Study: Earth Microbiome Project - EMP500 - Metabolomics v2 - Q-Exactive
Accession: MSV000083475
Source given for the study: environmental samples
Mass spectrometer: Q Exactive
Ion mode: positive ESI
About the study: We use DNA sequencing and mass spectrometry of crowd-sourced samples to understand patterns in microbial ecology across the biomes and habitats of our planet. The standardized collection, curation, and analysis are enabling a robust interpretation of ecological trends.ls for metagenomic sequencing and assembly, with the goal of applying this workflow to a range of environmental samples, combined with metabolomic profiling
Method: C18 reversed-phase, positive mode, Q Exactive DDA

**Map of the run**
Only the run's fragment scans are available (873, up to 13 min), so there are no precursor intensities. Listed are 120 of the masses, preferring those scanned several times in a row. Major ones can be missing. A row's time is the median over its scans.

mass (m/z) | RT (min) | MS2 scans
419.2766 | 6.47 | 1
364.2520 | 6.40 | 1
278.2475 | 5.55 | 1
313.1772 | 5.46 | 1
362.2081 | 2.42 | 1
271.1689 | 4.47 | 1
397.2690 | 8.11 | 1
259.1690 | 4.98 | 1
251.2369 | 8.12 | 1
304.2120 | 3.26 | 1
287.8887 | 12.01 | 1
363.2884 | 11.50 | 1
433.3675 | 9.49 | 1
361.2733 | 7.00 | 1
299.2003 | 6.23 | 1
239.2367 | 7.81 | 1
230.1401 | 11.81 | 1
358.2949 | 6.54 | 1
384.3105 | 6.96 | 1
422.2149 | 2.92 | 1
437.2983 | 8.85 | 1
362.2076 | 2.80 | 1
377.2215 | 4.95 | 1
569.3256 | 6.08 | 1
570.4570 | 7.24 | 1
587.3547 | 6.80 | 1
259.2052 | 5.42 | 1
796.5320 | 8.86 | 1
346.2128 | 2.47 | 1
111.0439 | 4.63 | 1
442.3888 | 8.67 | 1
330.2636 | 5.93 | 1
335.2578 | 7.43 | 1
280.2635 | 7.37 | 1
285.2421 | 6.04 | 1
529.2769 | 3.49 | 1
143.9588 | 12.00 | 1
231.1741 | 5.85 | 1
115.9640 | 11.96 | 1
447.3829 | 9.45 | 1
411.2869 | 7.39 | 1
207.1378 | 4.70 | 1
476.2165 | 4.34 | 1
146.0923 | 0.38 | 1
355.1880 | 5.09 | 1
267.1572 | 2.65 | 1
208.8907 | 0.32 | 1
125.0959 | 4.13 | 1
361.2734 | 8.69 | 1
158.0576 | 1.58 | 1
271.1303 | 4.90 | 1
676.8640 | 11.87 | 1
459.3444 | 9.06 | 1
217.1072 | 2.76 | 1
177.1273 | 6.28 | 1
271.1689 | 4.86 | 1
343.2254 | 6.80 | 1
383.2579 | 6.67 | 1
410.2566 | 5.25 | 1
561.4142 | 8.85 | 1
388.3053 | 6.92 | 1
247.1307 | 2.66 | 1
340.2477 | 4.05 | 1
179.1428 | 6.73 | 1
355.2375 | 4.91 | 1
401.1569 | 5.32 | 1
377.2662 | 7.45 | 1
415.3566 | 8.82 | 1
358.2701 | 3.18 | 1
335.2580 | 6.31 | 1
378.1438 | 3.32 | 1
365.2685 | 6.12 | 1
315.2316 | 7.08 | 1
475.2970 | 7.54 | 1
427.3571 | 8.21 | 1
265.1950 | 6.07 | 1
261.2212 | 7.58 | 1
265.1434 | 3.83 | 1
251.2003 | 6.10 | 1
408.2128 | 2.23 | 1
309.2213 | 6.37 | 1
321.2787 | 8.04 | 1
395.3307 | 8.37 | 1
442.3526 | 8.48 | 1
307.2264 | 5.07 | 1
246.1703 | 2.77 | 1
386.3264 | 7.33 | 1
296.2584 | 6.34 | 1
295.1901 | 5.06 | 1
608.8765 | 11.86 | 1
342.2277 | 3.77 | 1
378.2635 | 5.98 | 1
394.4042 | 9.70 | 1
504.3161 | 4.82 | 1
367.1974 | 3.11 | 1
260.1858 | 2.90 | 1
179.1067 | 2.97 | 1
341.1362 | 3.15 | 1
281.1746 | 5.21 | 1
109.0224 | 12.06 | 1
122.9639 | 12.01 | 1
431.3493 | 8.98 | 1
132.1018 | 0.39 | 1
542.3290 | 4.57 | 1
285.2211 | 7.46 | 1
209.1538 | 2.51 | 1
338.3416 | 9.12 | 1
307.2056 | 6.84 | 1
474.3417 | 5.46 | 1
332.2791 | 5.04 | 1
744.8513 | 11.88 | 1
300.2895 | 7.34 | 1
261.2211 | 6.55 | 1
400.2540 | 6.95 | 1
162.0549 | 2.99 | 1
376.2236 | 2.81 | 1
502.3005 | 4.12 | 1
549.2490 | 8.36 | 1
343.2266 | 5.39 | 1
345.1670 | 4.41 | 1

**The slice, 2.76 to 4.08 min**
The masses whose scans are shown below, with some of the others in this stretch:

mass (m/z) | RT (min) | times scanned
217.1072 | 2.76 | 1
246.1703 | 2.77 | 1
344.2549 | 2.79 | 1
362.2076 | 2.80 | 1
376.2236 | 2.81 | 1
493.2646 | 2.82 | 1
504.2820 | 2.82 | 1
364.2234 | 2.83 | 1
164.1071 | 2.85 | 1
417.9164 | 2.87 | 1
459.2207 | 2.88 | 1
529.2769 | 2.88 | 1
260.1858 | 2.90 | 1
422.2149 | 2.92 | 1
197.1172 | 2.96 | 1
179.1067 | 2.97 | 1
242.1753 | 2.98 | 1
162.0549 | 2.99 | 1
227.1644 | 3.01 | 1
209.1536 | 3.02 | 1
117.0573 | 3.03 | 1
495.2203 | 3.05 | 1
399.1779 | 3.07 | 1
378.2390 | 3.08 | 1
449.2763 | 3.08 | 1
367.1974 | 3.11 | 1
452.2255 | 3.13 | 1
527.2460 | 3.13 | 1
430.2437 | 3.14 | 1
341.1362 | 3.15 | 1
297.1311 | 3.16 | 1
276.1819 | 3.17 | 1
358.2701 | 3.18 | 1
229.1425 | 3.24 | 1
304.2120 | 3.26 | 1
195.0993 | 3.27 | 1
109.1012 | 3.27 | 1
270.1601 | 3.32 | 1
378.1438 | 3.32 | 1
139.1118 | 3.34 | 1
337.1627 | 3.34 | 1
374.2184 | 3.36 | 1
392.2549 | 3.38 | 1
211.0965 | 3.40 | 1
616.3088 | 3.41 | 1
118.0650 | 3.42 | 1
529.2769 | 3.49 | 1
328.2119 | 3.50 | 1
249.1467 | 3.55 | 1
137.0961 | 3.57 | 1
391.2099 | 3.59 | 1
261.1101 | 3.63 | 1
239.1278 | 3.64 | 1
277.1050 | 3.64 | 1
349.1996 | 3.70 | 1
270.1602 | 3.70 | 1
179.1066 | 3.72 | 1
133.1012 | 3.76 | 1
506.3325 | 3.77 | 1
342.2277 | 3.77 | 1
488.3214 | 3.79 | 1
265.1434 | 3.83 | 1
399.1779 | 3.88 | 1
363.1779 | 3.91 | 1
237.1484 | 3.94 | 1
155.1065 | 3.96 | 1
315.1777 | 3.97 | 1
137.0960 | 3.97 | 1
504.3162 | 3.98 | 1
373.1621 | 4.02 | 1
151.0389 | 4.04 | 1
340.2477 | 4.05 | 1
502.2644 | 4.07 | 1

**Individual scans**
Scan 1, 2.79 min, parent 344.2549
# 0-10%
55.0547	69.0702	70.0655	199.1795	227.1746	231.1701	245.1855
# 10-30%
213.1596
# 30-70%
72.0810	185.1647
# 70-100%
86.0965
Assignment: C17H34N3O4+; most likely C17H33N3O4 as [M+H]+. No structure assigned. Likely class: Polypeptides.
Candidates for C17H33N3O4 [M+H]+, with the chance of each: Val-Ile-Ile, CCC(C)C(NC(=O)C(NC(=O)C(N)C(C)C)C(C)CC)C(=O)O, p=6%; Val-Ile-Leu, CCC(C)C(NC(=O)C(N)C(C)C)C(=O)NC(CC(C)C)C(=O)O, p=4%; Val-Leu-Ile, CCC(C)C(NC(=O)C(CC(C)C)NC(=O)C(N)C(C)C)C(=O)O, p=3%; none of these, p=87%
Assigned peaks: 72.0810 C4H10N+; 86.0965 C5H12N+; 185.1647 C10H21N2O+; 199.1795 C11H23N2O+; 213.1596 C11H21N2O2+; 245.1855 C12H25N2O3+ loss of C5H9NO

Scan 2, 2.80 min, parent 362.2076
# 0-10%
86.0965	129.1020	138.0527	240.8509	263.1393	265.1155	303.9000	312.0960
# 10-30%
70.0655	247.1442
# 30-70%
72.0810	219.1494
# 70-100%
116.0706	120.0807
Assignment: Tentatively Val-Phe-Pro, CC(C)C(N)C(=O)NC(Cc1ccccc1)C(=O)N1CCCC1C(=O)O or a related isomer (C19H27N3O4, [M+H]+). Likely class: Carboxylic acids and derivatives.
Candidates for C19H27N3O4 [M+H]+, with the chance of each: Val-Phe-Pro, CC(C)C(N)C(=O)NC(Cc1ccccc1)C(=O)N1CCCC1C(=O)O, p=43%; none of these, p=57%
Assigned peaks: 70.0655 C4H8N+; 72.0810 C4H10N+; 86.0965 C5H12N+; 116.0706 C5H10NO2+; 120.0807 C8H10N+; 219.1494 C13H19N2O+; 247.1442 C14H19N2O2+; 263.1393 C14H19N2O3+ loss of C5H9NO

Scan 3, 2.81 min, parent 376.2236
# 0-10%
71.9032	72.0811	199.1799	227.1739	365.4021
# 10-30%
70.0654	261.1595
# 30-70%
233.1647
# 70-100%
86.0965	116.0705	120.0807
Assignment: Tentatively Leu-Phe-Pro, CC(C)CC(N)C(=O)NC(Cc1ccccc1)C(=O)N1CCCC1C(=O)O or a related isomer (C20H29N3O4, [M+H]+). Likely class: Carboxylic acids and derivatives.
Candidates for C20H29N3O4 [M+H]+, with the chance of each: Leu-Phe-Pro, CC(C)CC(N)C(=O)NC(Cc1ccccc1)C(=O)N1CCCC1C(=O)O, p=24%; Ile-Phe-Pro, CCC(C)C(N)C(=O)NC(Cc1ccccc1)C(=O)N1CCCC1C(=O)O, p=9%; Phe-Leu-Pro, CC(C)CC(NC(=O)C(N)Cc1ccccc1)C(=O)N1CCCC1C(=O)O, p=4%; Phe-Ile-Pro, CCC(C)C(NC(=O)C(N)Cc1ccccc1)C(=O)N1CCCC1C(=O)O, p=4%; none of these, p=59%
Assigned peaks: 70.0654 C4H8N+; 86.0965 C5H12N+; 116.0705 C5H10NO2+; 120.0807 C8H10N+; 199.1799 C11H23N2O+; 233.1647 C14H21N2O+; 261.1595 C15H21N2O2+

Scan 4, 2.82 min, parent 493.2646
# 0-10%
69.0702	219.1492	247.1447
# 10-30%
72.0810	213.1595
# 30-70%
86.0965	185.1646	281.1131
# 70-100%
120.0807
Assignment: C24H37N4O7+; most likely C24H36N4O7 as [M+H]+. No structure assigned. Likely class: Polypeptides.
Candidates for C24H36N4O7 [M+H]+, with the chance of each: CC(C)CC(NC(=O)C(N)C(C)C)C(=O)NC(CC(=O)O)C(=O)NC(Cc1ccccc1)C(=O)O (in silico), p=15%; none of these, p=85%
Assigned peaks: 72.0810 C4H10N+; 86.0965 C5H12N+; 120.0807 C8H10N+; 185.1646 C10H21N2O+; 213.1595 C11H21N2O2+; 219.1492 C13H19N2O+; 281.1131 C13H17N2O5+

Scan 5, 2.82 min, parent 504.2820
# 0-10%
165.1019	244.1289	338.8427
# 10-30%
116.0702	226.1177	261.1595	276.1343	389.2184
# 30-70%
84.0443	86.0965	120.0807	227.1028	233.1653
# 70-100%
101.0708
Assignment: C25H38N5O6+; most likely C25H37N5O6 as [M+H]+. No structure assigned. Likely class: Carboxylic acids and derivatives.
Candidates for C25H37N5O6 [M+H]+, with the chance of each: CC(C)CC(NC(=O)C(N)Cc1ccccc1)C(=O)NC(CCC(N)=O)C(=O)N1CCCC1C(=O)O (in silico), p=19%; none of these, p=81%
Assigned peaks: 84.0443 C4H6NO+; 86.0965 C5H12N+; 101.0708 C4H9N2O+; 116.0702 C5H10NO2+; 120.0807 C8H10N+; 165.1019 C9H13N2O+; 226.1177 C10H16N3O3+; 227.1028 C10H15N2O4+; 233.1653 C14H21N2O+; 244.1289 C10H18N3O4+; 261.1595 C15H21N2O2+; 276.1343 C14H18N3O3+; 389.2184 C20H29N4O4+

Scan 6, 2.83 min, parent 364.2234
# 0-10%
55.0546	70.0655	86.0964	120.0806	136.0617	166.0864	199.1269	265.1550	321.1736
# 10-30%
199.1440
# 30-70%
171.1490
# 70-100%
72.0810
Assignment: Likely Val-Val-Phe, CC(C)C(N)C(=O)NC(C(=O)NC(Cc1ccccc1)C(=O)O)C(C)C or a close isomer (C19H29N3O4, [M+H]+). Likely class: Polypeptides.
Assigned peaks: 70.0655 C4H8N+; 72.0810 C4H10N+; 120.0806 C8H10N+; 166.0864 C9H12NO2+; 171.1490 C9H19N2O+; 199.1440 C10H19N2O2+; 265.1550 C14H21N2O3+ loss of C5H9NO

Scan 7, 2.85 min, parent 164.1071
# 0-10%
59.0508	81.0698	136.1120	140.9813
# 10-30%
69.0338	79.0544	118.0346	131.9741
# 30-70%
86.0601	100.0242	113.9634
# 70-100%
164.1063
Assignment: Composition C10H14NO+; not identified further.

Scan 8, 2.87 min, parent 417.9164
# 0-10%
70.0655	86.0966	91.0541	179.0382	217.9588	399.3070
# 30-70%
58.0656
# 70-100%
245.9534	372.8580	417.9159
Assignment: Likely inorganic or metal-containing ion.

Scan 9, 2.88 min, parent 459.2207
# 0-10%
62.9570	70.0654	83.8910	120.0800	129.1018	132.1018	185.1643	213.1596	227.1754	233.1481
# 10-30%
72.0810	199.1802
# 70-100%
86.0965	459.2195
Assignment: Fragments with one fitting formula: 132.1018 C6H14NO2+, 129.1018 C6H13N2O+, 86.0965 C5H12N+, 72.0810 C4H10N+, 70.0654 C4H8N+. Possible markers: 86.0965 (leucine or isoleucine immonium).

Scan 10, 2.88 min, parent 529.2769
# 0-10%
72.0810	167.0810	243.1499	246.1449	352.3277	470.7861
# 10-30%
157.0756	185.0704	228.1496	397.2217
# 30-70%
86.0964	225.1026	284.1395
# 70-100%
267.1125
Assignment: Fragments with one fitting formula: 167.0810 C8H11N2O2+, 157.0756 C10H9N2+, 86.0964 C5H12N+, 72.0810 C4H10N+. Possible markers: 86.0964 (leucine or isoleucine immonium).

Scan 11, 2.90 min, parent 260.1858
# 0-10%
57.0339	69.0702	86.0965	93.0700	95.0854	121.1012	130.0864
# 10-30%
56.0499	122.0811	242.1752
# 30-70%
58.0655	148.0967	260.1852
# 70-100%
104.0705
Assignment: Composition C13H26NO4+; not identified further.
Assigned peaks: 56.0499 C3H6N+; 57.0339 C3H5O+; 58.0655 C3H8N+; 69.0702 C5H9+; 86.0965 C5H12N+; 93.0700 C7H9+; 95.0854 C7H11+; 104.0705 C4H10NO2+; 121.1012 C9H13+; 122.0811 C4H12NO3+; 130.0864 C6H12NO2+; 148.0967 C6H14NO3+; 242.1752 C13H24NO3+ loss of H2O; 260.1852 C13H26NO4+ precursor

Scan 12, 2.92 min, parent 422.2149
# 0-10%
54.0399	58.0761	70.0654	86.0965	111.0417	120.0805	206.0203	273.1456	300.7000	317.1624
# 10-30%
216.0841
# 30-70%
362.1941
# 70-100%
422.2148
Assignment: Ion formula probably C20H33NNaO7+.
Assigned peaks: 70.0654 C4H8N+; 86.0965 C5H12N+; 111.0417 C4H8NaO2+; 120.0805 C8H10N+; 216.0841 C7H15NNaO5+; 273.1456 C15H22NaO3+; 317.1624 C18H23NO4+•; 362.1941 C18H29NNaO5+ loss of C2H4O2; 422.2148 C20H33NNaO7+ precursor

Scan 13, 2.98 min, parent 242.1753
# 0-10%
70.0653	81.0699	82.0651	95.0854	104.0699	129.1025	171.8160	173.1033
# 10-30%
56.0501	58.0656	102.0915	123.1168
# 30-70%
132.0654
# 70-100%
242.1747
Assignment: Ion formula probably C13H24NO3+.
Assigned peaks: 56.0501 C3H6N+; 58.0656 C3H8N+; 70.0653 C4H8N+; 81.0699 C6H9+; 82.0651 C5H8N+; 95.0854 C7H11+; 102.0915 C5H12NO+; 104.0699 C4H10NO2+; 123.1168 C9H15+; 132.0654 C5H10NO3+; 242.1747 C13H24NO3+ precursor

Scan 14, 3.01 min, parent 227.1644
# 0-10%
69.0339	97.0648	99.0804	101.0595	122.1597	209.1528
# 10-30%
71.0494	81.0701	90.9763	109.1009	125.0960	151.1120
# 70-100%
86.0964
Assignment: Fragments with one fitting formula: 151.1120 C10H15O+, 125.0960 C8H13O+, 109.1009 C8H13+, 101.0595 C5H9O2+, 99.0804 C6H11O+, 97.0648 C6H9O+, 81.0701 C6H9+, 71.0494 C4H7O+, 69.0339 C4H5O+.

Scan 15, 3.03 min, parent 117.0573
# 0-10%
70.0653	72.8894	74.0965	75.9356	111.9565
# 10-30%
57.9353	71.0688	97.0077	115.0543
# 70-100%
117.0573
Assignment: No confident match or formula.

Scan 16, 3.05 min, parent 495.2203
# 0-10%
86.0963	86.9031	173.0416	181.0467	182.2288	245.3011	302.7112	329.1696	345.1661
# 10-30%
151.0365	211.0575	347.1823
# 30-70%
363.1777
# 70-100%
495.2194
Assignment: C23H36NaO10+; most likely C23H36O10 as [M+Na]+. No structure assigned.
Assigned peaks: 151.0365 C6H8NaO3+; 173.0416 C5H10NaO5+; 181.0467 C7H10NaO4+; 211.0575 C8H12NaO5+; 345.1661 C18H26NaO5+; 347.1823 C18H28NaO5+; 363.1777 C18H28NaO6+; 495.2194 C23H36NaO10+ precursor

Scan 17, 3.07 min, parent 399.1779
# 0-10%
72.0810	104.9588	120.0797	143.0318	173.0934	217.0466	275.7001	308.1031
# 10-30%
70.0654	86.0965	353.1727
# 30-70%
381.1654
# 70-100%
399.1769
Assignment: Losses from the precursor: CH2O2 to 353.1727. Fragments with one fitting formula: 86.0965 C5H12N+, 72.0810 C4H10N+, 70.0654 C4H8N+. Possible markers: 86.0965 (leucine or isoleucine immonium), 70.0654 (proline immonium).

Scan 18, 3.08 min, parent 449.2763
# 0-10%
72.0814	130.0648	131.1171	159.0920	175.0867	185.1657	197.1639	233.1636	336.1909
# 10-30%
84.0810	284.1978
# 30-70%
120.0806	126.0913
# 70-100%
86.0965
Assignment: Ion formula probably C23H37N4O5+.
Assigned peaks: 72.0814 C4H10N+; 84.0810 C5H10N+; 86.0965 C5H12N+; 120.0806 C8H10N+; 126.0913 C7H12NO+; 130.0648 C9H8N+; 131.1171 C6H15N2O+; 159.0920 C10H11N2+; 175.0867 C10H11N2O+; 185.1657 C10H21N2O+; 197.1639 C11H21N2O+; 336.1909 C17H26N3O4+

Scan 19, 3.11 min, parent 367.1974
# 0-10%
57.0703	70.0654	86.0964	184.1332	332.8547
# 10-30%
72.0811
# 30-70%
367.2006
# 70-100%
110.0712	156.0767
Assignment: C17H27N4O5+; most likely C17H26N4O5 as [M+H]+. No structure assigned.
Assigned peaks: 57.0703 C4H9+; 72.0811 C4H10N+; 110.0712 C5H8N3+; 156.0767 C6H10N3O2+; 184.1332 C10H18NO2+; 367.2006 C17H27N4O5+ precursor

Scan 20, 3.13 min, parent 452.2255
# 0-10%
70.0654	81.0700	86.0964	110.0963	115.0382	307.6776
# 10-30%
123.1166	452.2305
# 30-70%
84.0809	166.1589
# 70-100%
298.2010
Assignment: Tentatively COC(=O)CCC(=O)OCCN1C(C)(C)CC(OC(=O)CCC(=O)OC)CC1(C)C (C21H35NO8, [M+Na]+).
Candidates for C21H35NO8 [M+Na]+, with the chance of each: COC(=O)CCC(=O)OCCN1C(C)(C)CC(OC(=O)CCC(=O)OC)CC1(C)C, p=52%; none of these, p=48%
Assigned peaks: 84.0809 C5H10N+; 86.0964 C5H12N+; 110.0963 C7H12N+; 123.1166 C9H15+; 166.1589 C11H20N+; 298.2010 C16H28NO4+; 452.2305 C21H35NNaO8+ precursor

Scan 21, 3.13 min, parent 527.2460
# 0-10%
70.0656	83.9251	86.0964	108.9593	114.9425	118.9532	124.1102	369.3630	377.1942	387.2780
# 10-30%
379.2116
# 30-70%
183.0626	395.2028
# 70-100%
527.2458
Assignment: Losses from the precursor: C5H8O4 to 395.2028. Fragments with one fitting formula: 86.0964 C5H12N+. Possible markers: 86.0964 (leucine or isoleucine immonium).

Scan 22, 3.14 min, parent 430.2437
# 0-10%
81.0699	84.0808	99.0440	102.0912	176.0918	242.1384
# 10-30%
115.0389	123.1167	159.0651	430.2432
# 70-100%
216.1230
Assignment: Elutes with scan 20, and the two masses fit one molecule, C21H35NO8, as [M+Na]+ there and [M+H]+ here. [M+H]+ of C21H35NO8, probably COC(=O)CCC(=O)OCCN1C(C)(C)CC(OC(=O)CCC(=O)OC)CC1(C)C. Likely class: Carboxylic acids and derivatives.
Candidates for C21H35NO8 [M+H]+, with the chance of each: COC(=O)CCC(=O)OCCN1C(C)(C)CC(OC(=O)CCC(=O)OC)CC1(C)C, p=78%; none of these, p=22%
Assigned peaks: 81.0699 C6H9+; 84.0808 C5H10N+ tetrahydropyridinium (piperidine type); 99.0440 C5H7O2+; 102.0912 C5H12NO+; 115.0389 C5H7O3+ from *C(=O)CCC(=O)OC; 123.1167 C9H15+; 159.0651 C7H11O4+ from *CCOC(=O)CCC(=O)OC; 176.0918 C7H14NO4+; 216.1230 C10H18NO4+; 242.1384 C12H20NO4+; 430.2432 C21H36NO8+ precursor

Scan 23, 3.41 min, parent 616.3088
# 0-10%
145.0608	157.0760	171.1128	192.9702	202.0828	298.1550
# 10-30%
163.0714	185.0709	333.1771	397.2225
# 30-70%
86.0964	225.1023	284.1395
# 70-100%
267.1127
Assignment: Fragments with one fitting formula: 171.1128 C8H15N2O2+, 157.0760 C10H9N2+, 86.0964 C5H12N+. Possible markers: 86.0964 (leucine or isoleucine immonium).

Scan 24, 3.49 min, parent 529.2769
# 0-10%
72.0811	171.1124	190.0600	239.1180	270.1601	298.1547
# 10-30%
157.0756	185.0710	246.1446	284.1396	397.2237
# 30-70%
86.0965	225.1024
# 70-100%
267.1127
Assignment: Tentative formulas, best first: C26H37N6O6+, score 0.09. Fragments with one fitting formula: 171.1124 C8H15N2O2+, 157.0756 C10H9N2+, 86.0965 C5H12N+, 72.0811 C4H10N+. Possible markers: 86.0965 (leucine or isoleucine immonium).

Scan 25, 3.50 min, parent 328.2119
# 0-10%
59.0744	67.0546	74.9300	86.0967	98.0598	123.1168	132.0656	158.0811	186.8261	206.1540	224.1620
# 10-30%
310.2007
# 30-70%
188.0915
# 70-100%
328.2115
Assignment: Ion formula probably C17H30NO5+.
Assigned peaks: 67.0546 C5H7+; 86.0967 C5H12N+; 98.0598 C5H8NO+; 123.1168 C9H15+; 132.0656 C5H10NO3+; 158.0811 C7H12NO3+; 188.0915 C8H14NO4+; 206.1540 C13H20NO+; 310.2007 C17H28NO4+ loss of H2O; 328.2115 C17H30NO5+ precursor

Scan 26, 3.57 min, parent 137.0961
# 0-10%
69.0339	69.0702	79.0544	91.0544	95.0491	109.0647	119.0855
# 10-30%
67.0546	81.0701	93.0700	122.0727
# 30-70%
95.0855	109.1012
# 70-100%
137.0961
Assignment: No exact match. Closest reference: Geranic acid, CC(C)=CCCC(C)=CC(=O)O ([M+H-H2O]+ 151.1117), shifted by -14.0157 (-CH2). That gives C9H13O+. The formula is firmer than the structure.
Assigned peaks: 67.0546 C5H7+ loss of C4H6O; 69.0339 C4H5O+ loss of C5H8; 69.0702 C5H9+ loss of C4H4O; 79.0544 C6H7+ loss of C3H6O; 81.0701 C6H9+ loss of C3H4O; 91.0544 C7H7+ loss of C2H6O; 93.0700 C7H9+ loss of C2H4O; 95.0491 C6H7O+ loss of C3H6; 95.0855 C7H11+ loss of C2H2O; 109.0647 C7H9O+ loss of C2H4; 109.1012 C8H13+ loss of CO; 119.0855 C9H11+ loss of H2O; 137.0961 C9H13O+ precursor

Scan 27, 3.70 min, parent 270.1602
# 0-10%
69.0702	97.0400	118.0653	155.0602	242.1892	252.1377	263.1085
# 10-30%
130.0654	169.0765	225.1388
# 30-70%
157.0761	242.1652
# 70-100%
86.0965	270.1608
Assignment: Composition C16H20N3O+; not identified further.
Assigned peaks: 69.0702 C5H9+; 86.0965 C5H12N+; 130.0654 C9H8N+; 155.0602 C10H7N2+; 157.0761 C10H9N2+; 169.0765 C11H9N2+; 225.1388 C15H17N2+ loss of CH3NO; 242.1652 C15H20N3+ loss of CO; 270.1608 C16H20N3O+ precursor

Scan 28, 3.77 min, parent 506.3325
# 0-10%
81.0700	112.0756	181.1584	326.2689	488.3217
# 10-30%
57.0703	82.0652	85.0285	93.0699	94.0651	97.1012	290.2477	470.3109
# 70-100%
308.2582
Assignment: C25H48NO9+; most likely C25H47NO9 as [M+H]+. No structure assigned.
Assigned peaks: 57.0703 C4H9+; 81.0700 C6H9+; 82.0652 C5H8N+; 85.0285 C4H5O2+; 93.0699 C7H9+; 94.0651 C6H8N+; 97.1012 C7H13+; 112.0756 C6H10NO+; 181.1584 C12H21O+; 308.2582 C19H34NO2+; 326.2689 C19H36NO3+; 470.3109 C25H44NO7+ loss of 2 H2O; 488.3217 C25H46NO8+ loss of H2O

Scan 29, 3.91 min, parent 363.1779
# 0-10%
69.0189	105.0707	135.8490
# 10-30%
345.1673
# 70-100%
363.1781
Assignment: Composition C18H28NaO6+; not identified further.
Assigned peaks: 105.0707 C8H9+; 345.1673 C18H26NaO5+ loss of H2O; 363.1781 C18H28NaO6+ precursor

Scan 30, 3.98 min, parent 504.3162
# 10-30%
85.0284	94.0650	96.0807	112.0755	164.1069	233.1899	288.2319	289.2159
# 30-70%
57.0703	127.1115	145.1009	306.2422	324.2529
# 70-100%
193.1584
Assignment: C25H46NO9+; most likely C25H45NO9 as [M+H]+. No structure assigned.
Assigned peaks: 57.0703 C4H9+; 85.0284 C4H5O2+; 94.0650 C6H8N+; 96.0807 C6H10N+; 112.0755 C6H10NO+; 127.1115 C8H15O+; 145.1009 C11H13+; 164.1069 C10H14NO+; 193.1584 C13H21O+; 233.1899 C16H25O+; 306.2422 C19H32NO2+; 324.2529 C19H34NO3+

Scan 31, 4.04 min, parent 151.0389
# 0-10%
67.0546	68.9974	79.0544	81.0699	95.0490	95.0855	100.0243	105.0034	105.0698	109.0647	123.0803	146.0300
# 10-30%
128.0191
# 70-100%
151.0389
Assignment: Ion formula probably C8H7O3+.

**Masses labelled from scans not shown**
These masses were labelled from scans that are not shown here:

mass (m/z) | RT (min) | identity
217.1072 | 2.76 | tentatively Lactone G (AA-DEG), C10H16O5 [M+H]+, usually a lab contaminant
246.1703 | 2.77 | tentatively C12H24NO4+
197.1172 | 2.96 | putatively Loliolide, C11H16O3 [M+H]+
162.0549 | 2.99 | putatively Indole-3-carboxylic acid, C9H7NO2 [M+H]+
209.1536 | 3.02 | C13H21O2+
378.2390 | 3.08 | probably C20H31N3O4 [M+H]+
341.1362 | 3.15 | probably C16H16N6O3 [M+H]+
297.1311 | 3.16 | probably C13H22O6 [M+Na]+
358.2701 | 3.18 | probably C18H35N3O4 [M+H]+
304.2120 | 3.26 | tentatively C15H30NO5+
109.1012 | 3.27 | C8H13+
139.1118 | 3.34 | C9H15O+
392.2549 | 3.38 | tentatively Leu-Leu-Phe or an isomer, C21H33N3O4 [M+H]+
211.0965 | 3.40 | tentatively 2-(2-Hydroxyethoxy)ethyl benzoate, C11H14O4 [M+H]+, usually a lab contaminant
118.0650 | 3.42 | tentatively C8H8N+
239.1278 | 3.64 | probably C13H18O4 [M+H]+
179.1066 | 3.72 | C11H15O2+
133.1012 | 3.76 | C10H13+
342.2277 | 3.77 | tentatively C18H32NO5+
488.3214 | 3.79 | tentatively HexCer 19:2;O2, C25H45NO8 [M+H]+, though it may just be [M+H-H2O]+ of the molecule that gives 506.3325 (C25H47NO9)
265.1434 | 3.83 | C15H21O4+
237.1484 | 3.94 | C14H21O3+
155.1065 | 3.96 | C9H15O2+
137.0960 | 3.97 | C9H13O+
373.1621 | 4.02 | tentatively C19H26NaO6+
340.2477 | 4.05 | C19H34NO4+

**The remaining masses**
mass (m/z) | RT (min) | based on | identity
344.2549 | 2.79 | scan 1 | probably C17H33N3O4 [M+H]+
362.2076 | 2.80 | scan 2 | tentatively Val-Phe-Pro or an isomer, C19H27N3O4 [M+H]+
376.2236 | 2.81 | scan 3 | tentatively Leu-Phe-Pro or an isomer, C20H29N3O4 [M+H]+
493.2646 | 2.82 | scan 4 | probably C24H36N4O7 [M+H]+
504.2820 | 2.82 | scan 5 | probably C25H37N5O6 [M+H]+
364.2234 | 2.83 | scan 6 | likely Val-Val-Phe or an isomer, C19H29N3O4 [M+H]+
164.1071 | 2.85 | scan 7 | probably C10H14NO+
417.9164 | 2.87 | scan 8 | probably an inorganic or metal-containing ion
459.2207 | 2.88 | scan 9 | unknown
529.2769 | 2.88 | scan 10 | unknown
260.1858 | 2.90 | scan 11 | C13H26NO4+
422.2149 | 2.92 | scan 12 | tentatively C20H33NNaO7+
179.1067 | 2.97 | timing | probably [M+H-H2O]+ of the molecule that gives 197.1172 (putatively Loliolide)
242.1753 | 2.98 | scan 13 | tentatively C13H24NO3+
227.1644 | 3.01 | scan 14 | unknown
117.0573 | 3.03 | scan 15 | unknown
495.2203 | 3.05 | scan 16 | probably C23H36O10 [M+Na]+
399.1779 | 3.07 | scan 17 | unknown
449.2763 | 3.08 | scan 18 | tentatively C23H37N4O5+
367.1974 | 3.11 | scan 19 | probably C17H26N4O5 [M+H]+
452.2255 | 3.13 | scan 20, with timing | probably [M+Na]+ of the molecule that gives 430.2437 (C21H35NO8), usually a lab contaminant
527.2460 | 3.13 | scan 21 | unknown
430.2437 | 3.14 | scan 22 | likely COC(=O)CCC(=O)OCCN1C(C)(C)CC(OC(=O)CCC(=O)OC)CC1(C)C, C21H35NO8 [M+H]+, usually a lab contaminant
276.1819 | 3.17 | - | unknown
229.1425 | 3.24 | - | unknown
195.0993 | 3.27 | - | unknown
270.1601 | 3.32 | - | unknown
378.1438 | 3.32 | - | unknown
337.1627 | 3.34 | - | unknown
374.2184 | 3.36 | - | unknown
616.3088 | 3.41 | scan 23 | unknown
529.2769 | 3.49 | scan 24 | unknown
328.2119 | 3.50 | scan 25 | tentatively C17H30NO5+
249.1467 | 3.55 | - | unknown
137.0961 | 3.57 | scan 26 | C9H13O+
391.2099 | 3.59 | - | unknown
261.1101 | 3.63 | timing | probably [M+Na]+ of the molecule that gives 239.1278 (C13H18O4)
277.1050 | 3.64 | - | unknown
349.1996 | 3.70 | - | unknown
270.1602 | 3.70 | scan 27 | C16H20N3O+
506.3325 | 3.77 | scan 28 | probably C25H47NO9 [M+H]+
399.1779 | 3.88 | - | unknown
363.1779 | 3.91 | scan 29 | C18H28NaO6+
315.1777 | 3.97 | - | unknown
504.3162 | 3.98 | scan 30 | probably C25H45NO9 [M+H]+
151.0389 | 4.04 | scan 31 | tentatively C8H7O3+
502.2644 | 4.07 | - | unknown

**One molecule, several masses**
- At 2.96 min, 2 masses probably come from one molecule, putatively Loliolide (C11H16O3): 197.1172 [M+H]+ and 179.1067 [M+H-H2O]+.
- At 3.14 min, 2 masses probably come from one molecule, likely COC(=O)CCC(=O)OCCN1C(C)(C)CC(OC(=O)CCC(=O)OC)CC1(C)C (C21H35NO8), usually a lab contaminant: 430.2437 [M+H]+ and 452.2255 [M+Na]+.
- At 3.64 min, 2 masses probably come from one molecule, C13H18O4: 239.1278 [M+H]+ and 261.1101 [M+Na]+.